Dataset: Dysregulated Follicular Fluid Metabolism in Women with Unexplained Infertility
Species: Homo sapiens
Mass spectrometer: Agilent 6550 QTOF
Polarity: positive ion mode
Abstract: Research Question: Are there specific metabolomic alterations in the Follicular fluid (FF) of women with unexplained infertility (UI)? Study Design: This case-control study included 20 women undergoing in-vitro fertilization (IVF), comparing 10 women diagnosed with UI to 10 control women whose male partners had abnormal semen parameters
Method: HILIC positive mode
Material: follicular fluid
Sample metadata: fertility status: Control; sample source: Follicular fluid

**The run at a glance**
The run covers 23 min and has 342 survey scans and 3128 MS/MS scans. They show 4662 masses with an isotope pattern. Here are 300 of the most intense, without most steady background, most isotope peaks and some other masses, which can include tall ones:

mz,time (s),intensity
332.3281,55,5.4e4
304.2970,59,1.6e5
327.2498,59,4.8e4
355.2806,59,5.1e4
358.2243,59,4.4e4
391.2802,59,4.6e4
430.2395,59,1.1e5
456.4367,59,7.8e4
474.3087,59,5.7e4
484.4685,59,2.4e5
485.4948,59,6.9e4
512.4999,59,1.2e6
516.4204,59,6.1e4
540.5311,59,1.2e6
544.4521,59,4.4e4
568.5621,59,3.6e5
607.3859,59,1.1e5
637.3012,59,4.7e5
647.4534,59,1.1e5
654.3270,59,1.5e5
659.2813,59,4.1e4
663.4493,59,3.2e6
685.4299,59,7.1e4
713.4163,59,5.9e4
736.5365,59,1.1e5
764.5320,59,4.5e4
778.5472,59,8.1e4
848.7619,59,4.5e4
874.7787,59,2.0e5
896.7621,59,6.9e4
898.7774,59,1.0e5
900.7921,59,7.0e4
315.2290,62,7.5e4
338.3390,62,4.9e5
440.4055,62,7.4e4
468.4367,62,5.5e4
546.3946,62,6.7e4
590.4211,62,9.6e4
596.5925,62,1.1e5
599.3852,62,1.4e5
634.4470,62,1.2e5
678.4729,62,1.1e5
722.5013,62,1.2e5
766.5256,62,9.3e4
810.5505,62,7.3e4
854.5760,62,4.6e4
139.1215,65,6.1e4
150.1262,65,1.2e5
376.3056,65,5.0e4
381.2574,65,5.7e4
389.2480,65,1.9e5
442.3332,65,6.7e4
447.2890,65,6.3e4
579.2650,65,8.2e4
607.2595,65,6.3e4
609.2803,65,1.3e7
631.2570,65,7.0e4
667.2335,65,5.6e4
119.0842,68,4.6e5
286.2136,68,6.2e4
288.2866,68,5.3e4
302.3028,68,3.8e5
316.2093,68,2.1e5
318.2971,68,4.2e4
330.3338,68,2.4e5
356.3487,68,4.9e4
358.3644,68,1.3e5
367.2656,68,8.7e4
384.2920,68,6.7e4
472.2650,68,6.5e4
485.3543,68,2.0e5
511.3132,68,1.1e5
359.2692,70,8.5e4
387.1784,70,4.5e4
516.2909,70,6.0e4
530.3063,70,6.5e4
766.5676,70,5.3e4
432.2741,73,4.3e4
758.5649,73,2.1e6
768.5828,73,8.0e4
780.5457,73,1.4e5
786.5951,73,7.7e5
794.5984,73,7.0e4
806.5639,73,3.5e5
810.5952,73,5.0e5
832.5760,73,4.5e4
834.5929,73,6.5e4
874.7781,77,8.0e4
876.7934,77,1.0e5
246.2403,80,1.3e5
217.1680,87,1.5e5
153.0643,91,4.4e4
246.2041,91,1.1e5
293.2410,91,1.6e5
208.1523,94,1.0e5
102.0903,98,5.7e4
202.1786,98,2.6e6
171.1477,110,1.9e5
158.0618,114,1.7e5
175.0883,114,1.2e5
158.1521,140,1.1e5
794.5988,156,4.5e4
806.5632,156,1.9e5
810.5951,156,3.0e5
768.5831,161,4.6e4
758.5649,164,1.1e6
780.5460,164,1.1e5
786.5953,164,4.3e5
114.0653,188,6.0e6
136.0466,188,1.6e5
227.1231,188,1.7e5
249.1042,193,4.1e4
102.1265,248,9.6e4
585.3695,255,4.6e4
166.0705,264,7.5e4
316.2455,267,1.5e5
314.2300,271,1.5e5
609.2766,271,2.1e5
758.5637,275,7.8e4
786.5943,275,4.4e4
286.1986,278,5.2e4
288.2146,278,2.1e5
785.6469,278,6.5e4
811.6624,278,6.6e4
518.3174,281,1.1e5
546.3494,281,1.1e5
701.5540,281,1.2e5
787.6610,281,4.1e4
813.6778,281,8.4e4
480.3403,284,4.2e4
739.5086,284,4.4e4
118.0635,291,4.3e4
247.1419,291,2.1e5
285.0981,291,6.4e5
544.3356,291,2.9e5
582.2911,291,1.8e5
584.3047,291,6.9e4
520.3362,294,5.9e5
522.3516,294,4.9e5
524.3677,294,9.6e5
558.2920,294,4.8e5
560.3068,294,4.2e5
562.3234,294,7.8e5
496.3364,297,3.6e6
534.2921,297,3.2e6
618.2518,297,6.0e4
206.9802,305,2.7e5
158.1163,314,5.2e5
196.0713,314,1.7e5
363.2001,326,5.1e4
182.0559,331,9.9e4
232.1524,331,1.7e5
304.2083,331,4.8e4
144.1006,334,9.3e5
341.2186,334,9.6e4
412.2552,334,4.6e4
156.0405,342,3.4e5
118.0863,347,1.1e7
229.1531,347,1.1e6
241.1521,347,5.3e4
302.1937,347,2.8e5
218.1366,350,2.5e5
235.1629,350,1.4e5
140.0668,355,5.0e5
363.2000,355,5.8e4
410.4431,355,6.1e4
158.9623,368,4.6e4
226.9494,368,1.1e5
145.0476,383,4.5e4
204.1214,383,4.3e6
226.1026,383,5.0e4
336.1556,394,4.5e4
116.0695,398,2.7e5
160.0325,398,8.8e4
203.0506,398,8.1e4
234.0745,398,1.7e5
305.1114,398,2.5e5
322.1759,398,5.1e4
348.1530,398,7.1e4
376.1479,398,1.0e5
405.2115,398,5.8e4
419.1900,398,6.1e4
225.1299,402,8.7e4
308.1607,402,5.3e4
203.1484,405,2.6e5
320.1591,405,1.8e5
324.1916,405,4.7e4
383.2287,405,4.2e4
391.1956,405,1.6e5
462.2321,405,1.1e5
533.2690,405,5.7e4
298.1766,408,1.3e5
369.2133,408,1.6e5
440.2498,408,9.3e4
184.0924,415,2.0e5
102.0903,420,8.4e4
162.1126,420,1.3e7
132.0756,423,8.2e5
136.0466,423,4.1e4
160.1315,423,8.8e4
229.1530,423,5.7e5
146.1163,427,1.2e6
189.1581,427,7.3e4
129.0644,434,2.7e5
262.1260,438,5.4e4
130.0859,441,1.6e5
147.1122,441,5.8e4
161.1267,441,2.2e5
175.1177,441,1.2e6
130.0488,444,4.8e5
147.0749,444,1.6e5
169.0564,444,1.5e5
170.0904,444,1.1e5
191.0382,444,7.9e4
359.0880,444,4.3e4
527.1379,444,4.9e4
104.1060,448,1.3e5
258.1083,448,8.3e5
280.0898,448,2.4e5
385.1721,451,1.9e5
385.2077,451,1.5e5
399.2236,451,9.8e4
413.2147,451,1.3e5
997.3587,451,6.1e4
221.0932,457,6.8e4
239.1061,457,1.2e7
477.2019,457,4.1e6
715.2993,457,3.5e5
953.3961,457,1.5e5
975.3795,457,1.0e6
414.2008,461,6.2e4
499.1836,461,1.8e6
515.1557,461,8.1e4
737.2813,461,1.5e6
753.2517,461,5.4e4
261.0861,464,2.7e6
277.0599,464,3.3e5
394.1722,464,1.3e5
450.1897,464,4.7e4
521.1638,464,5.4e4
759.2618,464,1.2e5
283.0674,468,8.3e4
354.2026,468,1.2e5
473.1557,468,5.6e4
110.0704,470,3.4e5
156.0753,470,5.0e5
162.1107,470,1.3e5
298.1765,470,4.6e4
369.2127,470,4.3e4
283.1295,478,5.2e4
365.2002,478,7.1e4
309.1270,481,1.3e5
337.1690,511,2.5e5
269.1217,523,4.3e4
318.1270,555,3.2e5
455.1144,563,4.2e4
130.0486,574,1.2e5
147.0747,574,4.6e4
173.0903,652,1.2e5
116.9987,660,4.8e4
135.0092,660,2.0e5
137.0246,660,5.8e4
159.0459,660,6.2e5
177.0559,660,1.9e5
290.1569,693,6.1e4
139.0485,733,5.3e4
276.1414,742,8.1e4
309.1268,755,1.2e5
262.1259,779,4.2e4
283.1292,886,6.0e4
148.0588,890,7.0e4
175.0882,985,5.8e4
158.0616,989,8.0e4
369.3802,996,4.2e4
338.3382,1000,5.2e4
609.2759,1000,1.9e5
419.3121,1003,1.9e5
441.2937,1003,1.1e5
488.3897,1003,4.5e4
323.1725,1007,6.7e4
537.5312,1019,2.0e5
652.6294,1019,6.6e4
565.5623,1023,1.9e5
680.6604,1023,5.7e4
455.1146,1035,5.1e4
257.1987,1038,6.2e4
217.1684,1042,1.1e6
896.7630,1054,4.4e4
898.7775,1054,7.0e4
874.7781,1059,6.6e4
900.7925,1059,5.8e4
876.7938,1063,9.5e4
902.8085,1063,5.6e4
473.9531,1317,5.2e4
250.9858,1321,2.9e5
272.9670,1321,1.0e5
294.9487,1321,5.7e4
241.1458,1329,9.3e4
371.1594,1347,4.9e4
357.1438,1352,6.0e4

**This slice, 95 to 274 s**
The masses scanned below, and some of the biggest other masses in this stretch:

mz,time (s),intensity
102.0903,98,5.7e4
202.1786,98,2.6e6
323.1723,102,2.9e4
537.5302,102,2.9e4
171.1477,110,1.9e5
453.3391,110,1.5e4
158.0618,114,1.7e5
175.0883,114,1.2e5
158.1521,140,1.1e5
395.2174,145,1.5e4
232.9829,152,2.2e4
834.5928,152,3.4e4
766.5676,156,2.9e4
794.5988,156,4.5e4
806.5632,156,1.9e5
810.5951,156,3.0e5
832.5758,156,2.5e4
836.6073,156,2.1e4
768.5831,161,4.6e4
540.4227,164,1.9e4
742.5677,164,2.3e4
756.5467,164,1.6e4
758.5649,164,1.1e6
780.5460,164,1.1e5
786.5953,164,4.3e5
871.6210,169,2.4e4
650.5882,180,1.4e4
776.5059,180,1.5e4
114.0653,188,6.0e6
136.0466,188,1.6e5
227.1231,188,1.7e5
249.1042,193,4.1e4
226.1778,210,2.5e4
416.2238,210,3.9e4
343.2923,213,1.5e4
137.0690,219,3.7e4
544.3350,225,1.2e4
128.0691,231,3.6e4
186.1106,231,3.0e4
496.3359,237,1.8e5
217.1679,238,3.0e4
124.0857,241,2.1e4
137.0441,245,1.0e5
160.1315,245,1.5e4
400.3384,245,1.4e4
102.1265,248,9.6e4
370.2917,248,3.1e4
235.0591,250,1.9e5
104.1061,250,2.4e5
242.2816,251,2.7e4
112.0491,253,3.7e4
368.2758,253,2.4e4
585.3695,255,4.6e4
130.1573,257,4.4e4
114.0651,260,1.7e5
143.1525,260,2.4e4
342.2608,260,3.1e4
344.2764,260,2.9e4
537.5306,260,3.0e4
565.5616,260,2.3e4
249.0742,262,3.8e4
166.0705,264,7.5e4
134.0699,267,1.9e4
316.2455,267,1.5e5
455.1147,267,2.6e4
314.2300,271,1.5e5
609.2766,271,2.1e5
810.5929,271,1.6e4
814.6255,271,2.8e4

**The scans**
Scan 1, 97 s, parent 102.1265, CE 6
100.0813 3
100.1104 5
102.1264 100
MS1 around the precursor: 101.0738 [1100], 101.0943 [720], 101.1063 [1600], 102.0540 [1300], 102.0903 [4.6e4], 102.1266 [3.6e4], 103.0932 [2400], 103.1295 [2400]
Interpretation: Ion formula probably C6H16N+. The spectrum may be mixed.

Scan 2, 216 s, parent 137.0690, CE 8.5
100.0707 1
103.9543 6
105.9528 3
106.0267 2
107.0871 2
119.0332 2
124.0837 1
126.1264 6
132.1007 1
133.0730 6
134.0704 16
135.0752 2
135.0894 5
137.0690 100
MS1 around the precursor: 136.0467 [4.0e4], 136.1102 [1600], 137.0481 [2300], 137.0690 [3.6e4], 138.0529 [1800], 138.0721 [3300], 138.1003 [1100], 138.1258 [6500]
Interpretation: No annotation.

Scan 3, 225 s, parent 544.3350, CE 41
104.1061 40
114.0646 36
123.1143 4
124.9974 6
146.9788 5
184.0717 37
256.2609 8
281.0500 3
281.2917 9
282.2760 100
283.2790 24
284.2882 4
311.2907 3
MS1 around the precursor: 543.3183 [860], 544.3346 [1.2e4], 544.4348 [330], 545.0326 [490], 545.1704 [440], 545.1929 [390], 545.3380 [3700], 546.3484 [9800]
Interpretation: A weak lead: LPC 20:4, C28H50NO7P, [M+H]+.
Peaks:
- 104.1061 C5H14NO+
- 184.0717 C5H15NO4P+
- 256.2609 C16H34NO+
- 282.2760 C18H36NO+

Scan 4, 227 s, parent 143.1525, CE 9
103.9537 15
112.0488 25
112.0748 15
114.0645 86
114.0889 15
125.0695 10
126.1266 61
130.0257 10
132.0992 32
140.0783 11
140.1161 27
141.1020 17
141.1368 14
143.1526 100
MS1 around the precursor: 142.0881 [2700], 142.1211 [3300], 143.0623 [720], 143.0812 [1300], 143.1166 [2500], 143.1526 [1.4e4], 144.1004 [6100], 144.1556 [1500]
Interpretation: Precursor loses NH3 to 126.1266. Low-mass fragments fit 141.1368 C8H17N2+, 126.1266 C8H16N+.

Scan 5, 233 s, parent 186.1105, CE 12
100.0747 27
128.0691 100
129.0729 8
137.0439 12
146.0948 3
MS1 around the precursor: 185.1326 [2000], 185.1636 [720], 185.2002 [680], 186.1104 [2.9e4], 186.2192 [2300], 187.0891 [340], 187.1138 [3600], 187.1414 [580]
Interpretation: Ion formula probably C9H16NO3+.
Candidates for C9H15NO3 [M+H]+, with the chance of each:
- CC(=O)CC(C)NC1CCOC1=O (in silico), p=0.13
- CC(=O)CCN1CCCC1C(=O)O (in silico), p=0.04
- something else, p=0.83
Peaks:
- 100.0747 C5H10NO+ loss of C4H6O2
- 128.0691 C6H10NO2+ loss of C3H6O

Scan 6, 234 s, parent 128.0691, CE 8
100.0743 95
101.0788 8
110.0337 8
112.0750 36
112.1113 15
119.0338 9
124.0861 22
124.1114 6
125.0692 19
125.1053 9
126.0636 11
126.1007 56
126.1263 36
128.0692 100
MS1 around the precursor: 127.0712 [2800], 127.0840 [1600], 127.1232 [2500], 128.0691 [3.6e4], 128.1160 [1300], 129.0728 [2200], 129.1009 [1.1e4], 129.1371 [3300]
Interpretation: Elutes with scan 5, which has this ion among its fragments, so it may be a piece broken off in the ion source. Going by this scan only: Ion formula probably C6H10NO2+. The call may need more than this one scan.

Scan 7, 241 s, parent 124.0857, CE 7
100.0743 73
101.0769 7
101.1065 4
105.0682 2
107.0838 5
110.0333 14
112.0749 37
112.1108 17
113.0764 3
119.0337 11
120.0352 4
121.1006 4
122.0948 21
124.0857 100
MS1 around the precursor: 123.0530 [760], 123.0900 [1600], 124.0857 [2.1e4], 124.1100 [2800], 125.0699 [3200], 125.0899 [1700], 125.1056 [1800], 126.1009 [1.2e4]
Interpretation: Low-mass fragments fit 107.0838 C8H11+.

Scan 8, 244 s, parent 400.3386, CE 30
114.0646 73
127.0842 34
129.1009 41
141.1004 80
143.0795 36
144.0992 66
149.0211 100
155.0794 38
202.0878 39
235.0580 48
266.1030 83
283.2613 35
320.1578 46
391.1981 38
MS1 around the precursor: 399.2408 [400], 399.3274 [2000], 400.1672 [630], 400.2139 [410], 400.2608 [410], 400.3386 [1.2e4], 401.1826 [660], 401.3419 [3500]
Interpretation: Ion formula probably C23H46NO4+. Much of the strong signal is not assigned to this ion.

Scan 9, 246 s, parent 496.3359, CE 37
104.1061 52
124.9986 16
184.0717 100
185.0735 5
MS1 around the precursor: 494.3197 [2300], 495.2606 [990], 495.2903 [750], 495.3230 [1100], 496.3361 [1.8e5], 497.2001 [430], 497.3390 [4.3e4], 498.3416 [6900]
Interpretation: LPC 16:0, C24H50NO7P, [M+H]+; lysophosphatidylcholine by its class-specific fragments.
Peaks:
- 104.1061 C5H14NO+
- 124.9986 C2H6O4P+
- 184.0717 C5H15NO4P+

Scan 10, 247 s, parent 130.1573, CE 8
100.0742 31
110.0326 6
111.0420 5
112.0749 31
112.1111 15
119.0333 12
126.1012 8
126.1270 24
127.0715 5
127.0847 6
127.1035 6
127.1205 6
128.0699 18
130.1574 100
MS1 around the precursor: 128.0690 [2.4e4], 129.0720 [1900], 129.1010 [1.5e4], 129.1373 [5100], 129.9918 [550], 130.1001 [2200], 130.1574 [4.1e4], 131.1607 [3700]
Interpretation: Unknown.

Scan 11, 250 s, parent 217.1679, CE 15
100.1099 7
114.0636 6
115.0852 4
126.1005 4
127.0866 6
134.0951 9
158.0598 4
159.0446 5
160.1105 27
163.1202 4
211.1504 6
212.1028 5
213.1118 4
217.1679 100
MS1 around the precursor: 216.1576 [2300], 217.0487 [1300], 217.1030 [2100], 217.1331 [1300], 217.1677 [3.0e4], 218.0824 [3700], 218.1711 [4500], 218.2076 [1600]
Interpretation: Ion formula probably C14H21N2+.

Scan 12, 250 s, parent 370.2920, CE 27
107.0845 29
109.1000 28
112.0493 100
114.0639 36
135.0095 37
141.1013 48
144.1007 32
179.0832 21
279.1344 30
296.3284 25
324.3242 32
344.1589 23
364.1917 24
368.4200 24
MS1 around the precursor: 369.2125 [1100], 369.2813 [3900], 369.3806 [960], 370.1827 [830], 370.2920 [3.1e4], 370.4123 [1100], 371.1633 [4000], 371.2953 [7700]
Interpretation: Low-mass fragments fit 141.1013 C7H13N2O+, 112.0493 C4H6N3O+, 109.1000 C8H13+, 107.0845 C8H11+.

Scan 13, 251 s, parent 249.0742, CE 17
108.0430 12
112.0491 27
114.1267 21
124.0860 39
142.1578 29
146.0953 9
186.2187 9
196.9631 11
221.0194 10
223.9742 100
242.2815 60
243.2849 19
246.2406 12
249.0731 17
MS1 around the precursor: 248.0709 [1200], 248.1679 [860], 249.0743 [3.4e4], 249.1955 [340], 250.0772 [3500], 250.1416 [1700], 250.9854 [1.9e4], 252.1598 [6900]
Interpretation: Low-mass fragments fit 112.0491 C4H6N3O+.

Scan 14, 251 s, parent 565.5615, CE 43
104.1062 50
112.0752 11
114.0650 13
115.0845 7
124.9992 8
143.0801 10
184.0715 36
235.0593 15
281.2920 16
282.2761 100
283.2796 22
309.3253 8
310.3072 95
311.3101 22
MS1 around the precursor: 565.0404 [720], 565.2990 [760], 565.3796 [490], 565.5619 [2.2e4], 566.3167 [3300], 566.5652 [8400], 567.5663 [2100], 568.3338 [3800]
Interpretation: Low-mass fragments fit 143.0801 C6H11N2O2+, 114.0650 C4H8N3O+, 112.0752 C6H10NO+, 104.1062 C5H14NO+. Ranked ion formulas (unconfirmed): C36H73N2O2+, score 0.33.

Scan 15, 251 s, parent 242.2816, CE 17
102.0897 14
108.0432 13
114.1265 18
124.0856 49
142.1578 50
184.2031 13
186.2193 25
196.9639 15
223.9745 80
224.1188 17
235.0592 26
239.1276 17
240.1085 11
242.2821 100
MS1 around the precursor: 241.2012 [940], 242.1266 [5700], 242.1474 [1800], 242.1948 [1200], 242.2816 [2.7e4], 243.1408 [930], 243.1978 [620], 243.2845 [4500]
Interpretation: Ion formula probably C16H36N+.

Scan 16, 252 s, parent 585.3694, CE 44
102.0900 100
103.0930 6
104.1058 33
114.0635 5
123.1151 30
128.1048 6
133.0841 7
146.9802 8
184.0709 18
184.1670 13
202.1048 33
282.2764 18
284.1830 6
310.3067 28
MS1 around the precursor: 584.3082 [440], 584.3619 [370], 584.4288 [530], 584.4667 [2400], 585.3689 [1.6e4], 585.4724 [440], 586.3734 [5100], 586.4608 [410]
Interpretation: Low-mass fragments fit 123.1151 C9H15+, 104.1058 C5H14NO+.

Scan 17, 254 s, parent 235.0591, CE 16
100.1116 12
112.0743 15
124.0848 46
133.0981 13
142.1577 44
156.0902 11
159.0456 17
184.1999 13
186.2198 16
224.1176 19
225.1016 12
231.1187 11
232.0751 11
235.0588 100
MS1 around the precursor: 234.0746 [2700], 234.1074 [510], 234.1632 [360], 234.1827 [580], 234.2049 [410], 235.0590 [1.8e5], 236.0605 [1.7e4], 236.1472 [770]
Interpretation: Unknown.

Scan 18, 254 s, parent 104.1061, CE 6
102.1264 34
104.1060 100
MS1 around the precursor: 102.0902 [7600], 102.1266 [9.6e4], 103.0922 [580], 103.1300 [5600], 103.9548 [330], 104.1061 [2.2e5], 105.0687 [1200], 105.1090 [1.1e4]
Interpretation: Ion formula C5H14NO+; adduct and structure open. Possibly formed in the source.

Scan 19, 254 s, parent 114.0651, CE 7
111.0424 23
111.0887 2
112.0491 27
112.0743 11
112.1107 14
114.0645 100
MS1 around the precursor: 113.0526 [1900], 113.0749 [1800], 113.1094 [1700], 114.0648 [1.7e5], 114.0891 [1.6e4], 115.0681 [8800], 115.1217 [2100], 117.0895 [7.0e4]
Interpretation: Low-mass fragments fit 112.0491 C4H6N3O+.

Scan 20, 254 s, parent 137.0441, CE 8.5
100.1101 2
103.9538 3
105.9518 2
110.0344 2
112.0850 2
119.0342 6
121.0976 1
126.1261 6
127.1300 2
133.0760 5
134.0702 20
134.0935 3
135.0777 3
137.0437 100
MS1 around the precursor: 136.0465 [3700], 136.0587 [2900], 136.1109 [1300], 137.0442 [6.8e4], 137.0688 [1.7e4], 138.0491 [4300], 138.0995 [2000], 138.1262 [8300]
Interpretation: Ion formula probably C5H5N4O+. The call may need more than this one scan.

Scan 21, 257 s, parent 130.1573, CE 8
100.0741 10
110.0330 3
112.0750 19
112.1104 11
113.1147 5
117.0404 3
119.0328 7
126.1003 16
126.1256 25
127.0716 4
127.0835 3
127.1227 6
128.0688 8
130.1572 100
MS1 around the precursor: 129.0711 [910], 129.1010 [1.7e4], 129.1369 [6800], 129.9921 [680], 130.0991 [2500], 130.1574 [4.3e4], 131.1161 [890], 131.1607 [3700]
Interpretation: Unassigned.

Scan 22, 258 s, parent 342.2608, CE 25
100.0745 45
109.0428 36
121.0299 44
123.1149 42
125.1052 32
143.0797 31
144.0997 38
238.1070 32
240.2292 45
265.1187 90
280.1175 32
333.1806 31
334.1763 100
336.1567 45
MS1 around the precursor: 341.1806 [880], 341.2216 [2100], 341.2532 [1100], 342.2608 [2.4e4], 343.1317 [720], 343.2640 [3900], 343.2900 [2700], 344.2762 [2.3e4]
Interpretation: Low-mass fragments fit 123.1149 C9H15+.

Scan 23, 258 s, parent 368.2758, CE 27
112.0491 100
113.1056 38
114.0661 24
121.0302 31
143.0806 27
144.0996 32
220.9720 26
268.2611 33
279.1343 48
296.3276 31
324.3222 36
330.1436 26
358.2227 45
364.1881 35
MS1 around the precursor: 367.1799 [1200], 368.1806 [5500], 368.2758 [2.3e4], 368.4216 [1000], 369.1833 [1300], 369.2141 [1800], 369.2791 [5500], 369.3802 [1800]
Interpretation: Low-mass fragments fit 113.1056 C6H13N2+, 112.0491 C4H6N3O+.

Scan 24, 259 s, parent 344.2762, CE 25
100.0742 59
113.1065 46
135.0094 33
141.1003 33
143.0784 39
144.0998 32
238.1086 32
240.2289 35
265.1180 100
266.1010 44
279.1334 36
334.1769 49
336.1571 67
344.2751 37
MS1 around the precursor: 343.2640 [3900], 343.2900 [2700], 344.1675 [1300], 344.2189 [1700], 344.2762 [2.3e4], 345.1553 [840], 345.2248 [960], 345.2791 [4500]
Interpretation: Low-mass fragments fit 113.1065 C6H13N2+.

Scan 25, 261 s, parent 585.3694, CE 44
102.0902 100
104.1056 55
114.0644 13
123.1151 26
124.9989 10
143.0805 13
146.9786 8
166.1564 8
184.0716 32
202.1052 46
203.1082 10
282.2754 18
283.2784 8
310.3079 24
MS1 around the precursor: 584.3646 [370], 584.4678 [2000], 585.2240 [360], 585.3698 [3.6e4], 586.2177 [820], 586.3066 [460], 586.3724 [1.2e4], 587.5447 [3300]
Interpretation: Low-mass fragments fit 123.1151 C9H15+, 114.0644 C4H8N3O+, 104.1056 C5H14NO+.

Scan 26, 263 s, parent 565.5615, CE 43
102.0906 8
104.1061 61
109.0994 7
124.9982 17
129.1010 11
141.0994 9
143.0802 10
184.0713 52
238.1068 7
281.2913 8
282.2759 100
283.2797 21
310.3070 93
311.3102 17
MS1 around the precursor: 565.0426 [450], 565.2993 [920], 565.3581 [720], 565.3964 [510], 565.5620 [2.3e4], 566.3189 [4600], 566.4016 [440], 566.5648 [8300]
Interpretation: Low-mass fragments fit 143.0802 C6H11N2O2+, 109.0994 C8H13+, 104.1061 C5H14NO+, 102.0906 C5H12NO+. Ranked ion formulas (unconfirmed): C36H73N2O2+, score 0.26.

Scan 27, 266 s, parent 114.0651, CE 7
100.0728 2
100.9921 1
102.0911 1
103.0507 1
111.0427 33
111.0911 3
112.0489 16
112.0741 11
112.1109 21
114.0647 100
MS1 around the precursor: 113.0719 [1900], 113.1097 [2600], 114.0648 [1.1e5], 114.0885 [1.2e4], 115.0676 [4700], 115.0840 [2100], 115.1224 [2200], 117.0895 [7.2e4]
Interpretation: Ion formula probably C4H8N3O+. Possibly formed in the source.

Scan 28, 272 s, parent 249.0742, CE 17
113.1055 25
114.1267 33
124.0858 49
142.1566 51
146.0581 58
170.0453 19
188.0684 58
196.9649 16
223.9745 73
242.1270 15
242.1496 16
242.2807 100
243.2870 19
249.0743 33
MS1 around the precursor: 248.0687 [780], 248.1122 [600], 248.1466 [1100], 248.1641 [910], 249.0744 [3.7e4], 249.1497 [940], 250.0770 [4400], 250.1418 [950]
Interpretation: Low-mass fragments fit 113.1055 C6H13N2+.

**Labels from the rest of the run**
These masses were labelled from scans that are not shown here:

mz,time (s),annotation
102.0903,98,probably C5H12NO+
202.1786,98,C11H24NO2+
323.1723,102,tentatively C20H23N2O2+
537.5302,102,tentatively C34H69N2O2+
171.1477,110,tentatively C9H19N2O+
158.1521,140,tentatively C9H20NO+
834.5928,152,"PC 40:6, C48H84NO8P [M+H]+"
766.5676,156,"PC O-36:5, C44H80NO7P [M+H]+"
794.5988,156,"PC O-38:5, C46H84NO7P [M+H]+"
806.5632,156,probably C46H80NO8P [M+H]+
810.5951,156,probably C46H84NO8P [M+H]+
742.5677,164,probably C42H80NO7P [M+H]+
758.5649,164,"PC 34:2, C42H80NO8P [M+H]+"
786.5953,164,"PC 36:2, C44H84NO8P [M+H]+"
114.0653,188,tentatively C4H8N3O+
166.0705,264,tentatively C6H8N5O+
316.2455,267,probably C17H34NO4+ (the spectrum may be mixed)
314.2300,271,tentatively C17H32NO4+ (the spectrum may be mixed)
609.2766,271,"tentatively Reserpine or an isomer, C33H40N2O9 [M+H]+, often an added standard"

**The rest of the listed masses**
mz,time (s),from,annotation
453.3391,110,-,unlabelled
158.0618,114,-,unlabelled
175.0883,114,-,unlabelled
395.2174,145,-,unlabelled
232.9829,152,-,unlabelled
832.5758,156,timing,probably [M+Na]+ of the molecule that gives 810.5951 (C46H84NO8P)
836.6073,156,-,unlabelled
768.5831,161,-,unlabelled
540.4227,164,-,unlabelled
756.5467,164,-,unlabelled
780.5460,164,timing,probably [M+Na]+ of the molecule that gives 758.5649 (PC 34:2)
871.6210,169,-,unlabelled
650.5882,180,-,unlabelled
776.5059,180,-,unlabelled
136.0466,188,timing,probably [M+Na]+ of the molecule that gives 114.0653 (tentatively C4H7N3O)
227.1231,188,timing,probably [2M+H]+ of the molecule that gives 114.0653 (tentatively C4H7N3O)
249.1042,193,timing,probably [2M+Na]+ of the molecule that gives 114.0653 (tentatively C4H7N3O)
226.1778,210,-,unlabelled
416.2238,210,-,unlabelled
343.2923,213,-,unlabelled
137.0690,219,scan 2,unlabelled
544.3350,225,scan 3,"tentatively LPC 20:4, C28H50NO7P [M+H]+"
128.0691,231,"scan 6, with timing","C6H10NO2+, probably an in-source fragment of the molecule that gives 186.1106 (tentatively C9H16NO3+)"
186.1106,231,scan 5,tentatively C9H16NO3+
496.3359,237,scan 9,"LPC 16:0, C24H50NO7P [M+H]+"
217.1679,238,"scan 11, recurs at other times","tentatively C14H21N2+ (perhaps background, or a peak's tail)"
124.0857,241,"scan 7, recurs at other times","unlabelled (perhaps background, or a peak's tail)"
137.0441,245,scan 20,tentatively C5H5N4O+
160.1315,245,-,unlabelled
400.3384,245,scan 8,tentatively C23H46NO4+ (the spectrum may be mixed)
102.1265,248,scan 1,tentatively C6H16N+ (the spectrum may be mixed)
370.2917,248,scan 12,unlabelled
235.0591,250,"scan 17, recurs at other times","unlabelled (perhaps background, or a peak's tail)"
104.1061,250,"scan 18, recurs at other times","probably C5H14NO+ (perhaps background, or a peak's tail)"
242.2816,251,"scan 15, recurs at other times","tentatively C16H36N+ (perhaps background, or a peak's tail)"
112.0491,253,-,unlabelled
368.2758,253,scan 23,unlabelled
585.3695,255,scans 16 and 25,unlabelled
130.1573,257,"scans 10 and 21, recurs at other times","unlabelled (perhaps background, or a peak's tail)"
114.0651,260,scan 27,tentatively C4H8N3O+
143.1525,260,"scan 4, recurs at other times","unlabelled (perhaps background, or a peak's tail)"
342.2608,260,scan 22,unlabelled
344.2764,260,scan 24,unlabelled
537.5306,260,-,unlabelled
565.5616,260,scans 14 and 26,unlabelled
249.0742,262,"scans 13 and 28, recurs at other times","unlabelled (perhaps background, or a peak's tail)"
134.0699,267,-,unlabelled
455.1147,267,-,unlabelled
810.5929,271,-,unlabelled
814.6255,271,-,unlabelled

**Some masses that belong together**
- At 156 s, 2 masses probably come from one molecule, C46H84NO8P: 810.5951 [M+H]+ and 832.5758 [M+Na]+.
- At 164 s, 2 masses probably come from one molecule, PC 34:2 (C42H80NO8P): 758.5649 [M+H]+ and 780.5460 [M+Na]+.
- At 188 s, 4 masses probably come from one molecule, C4H7N3O: 114.0653 [M+H]+, 136.0466 [M+Na]+, 227.1231 [2M+H]+ and 249.1042 [2M+Na]+.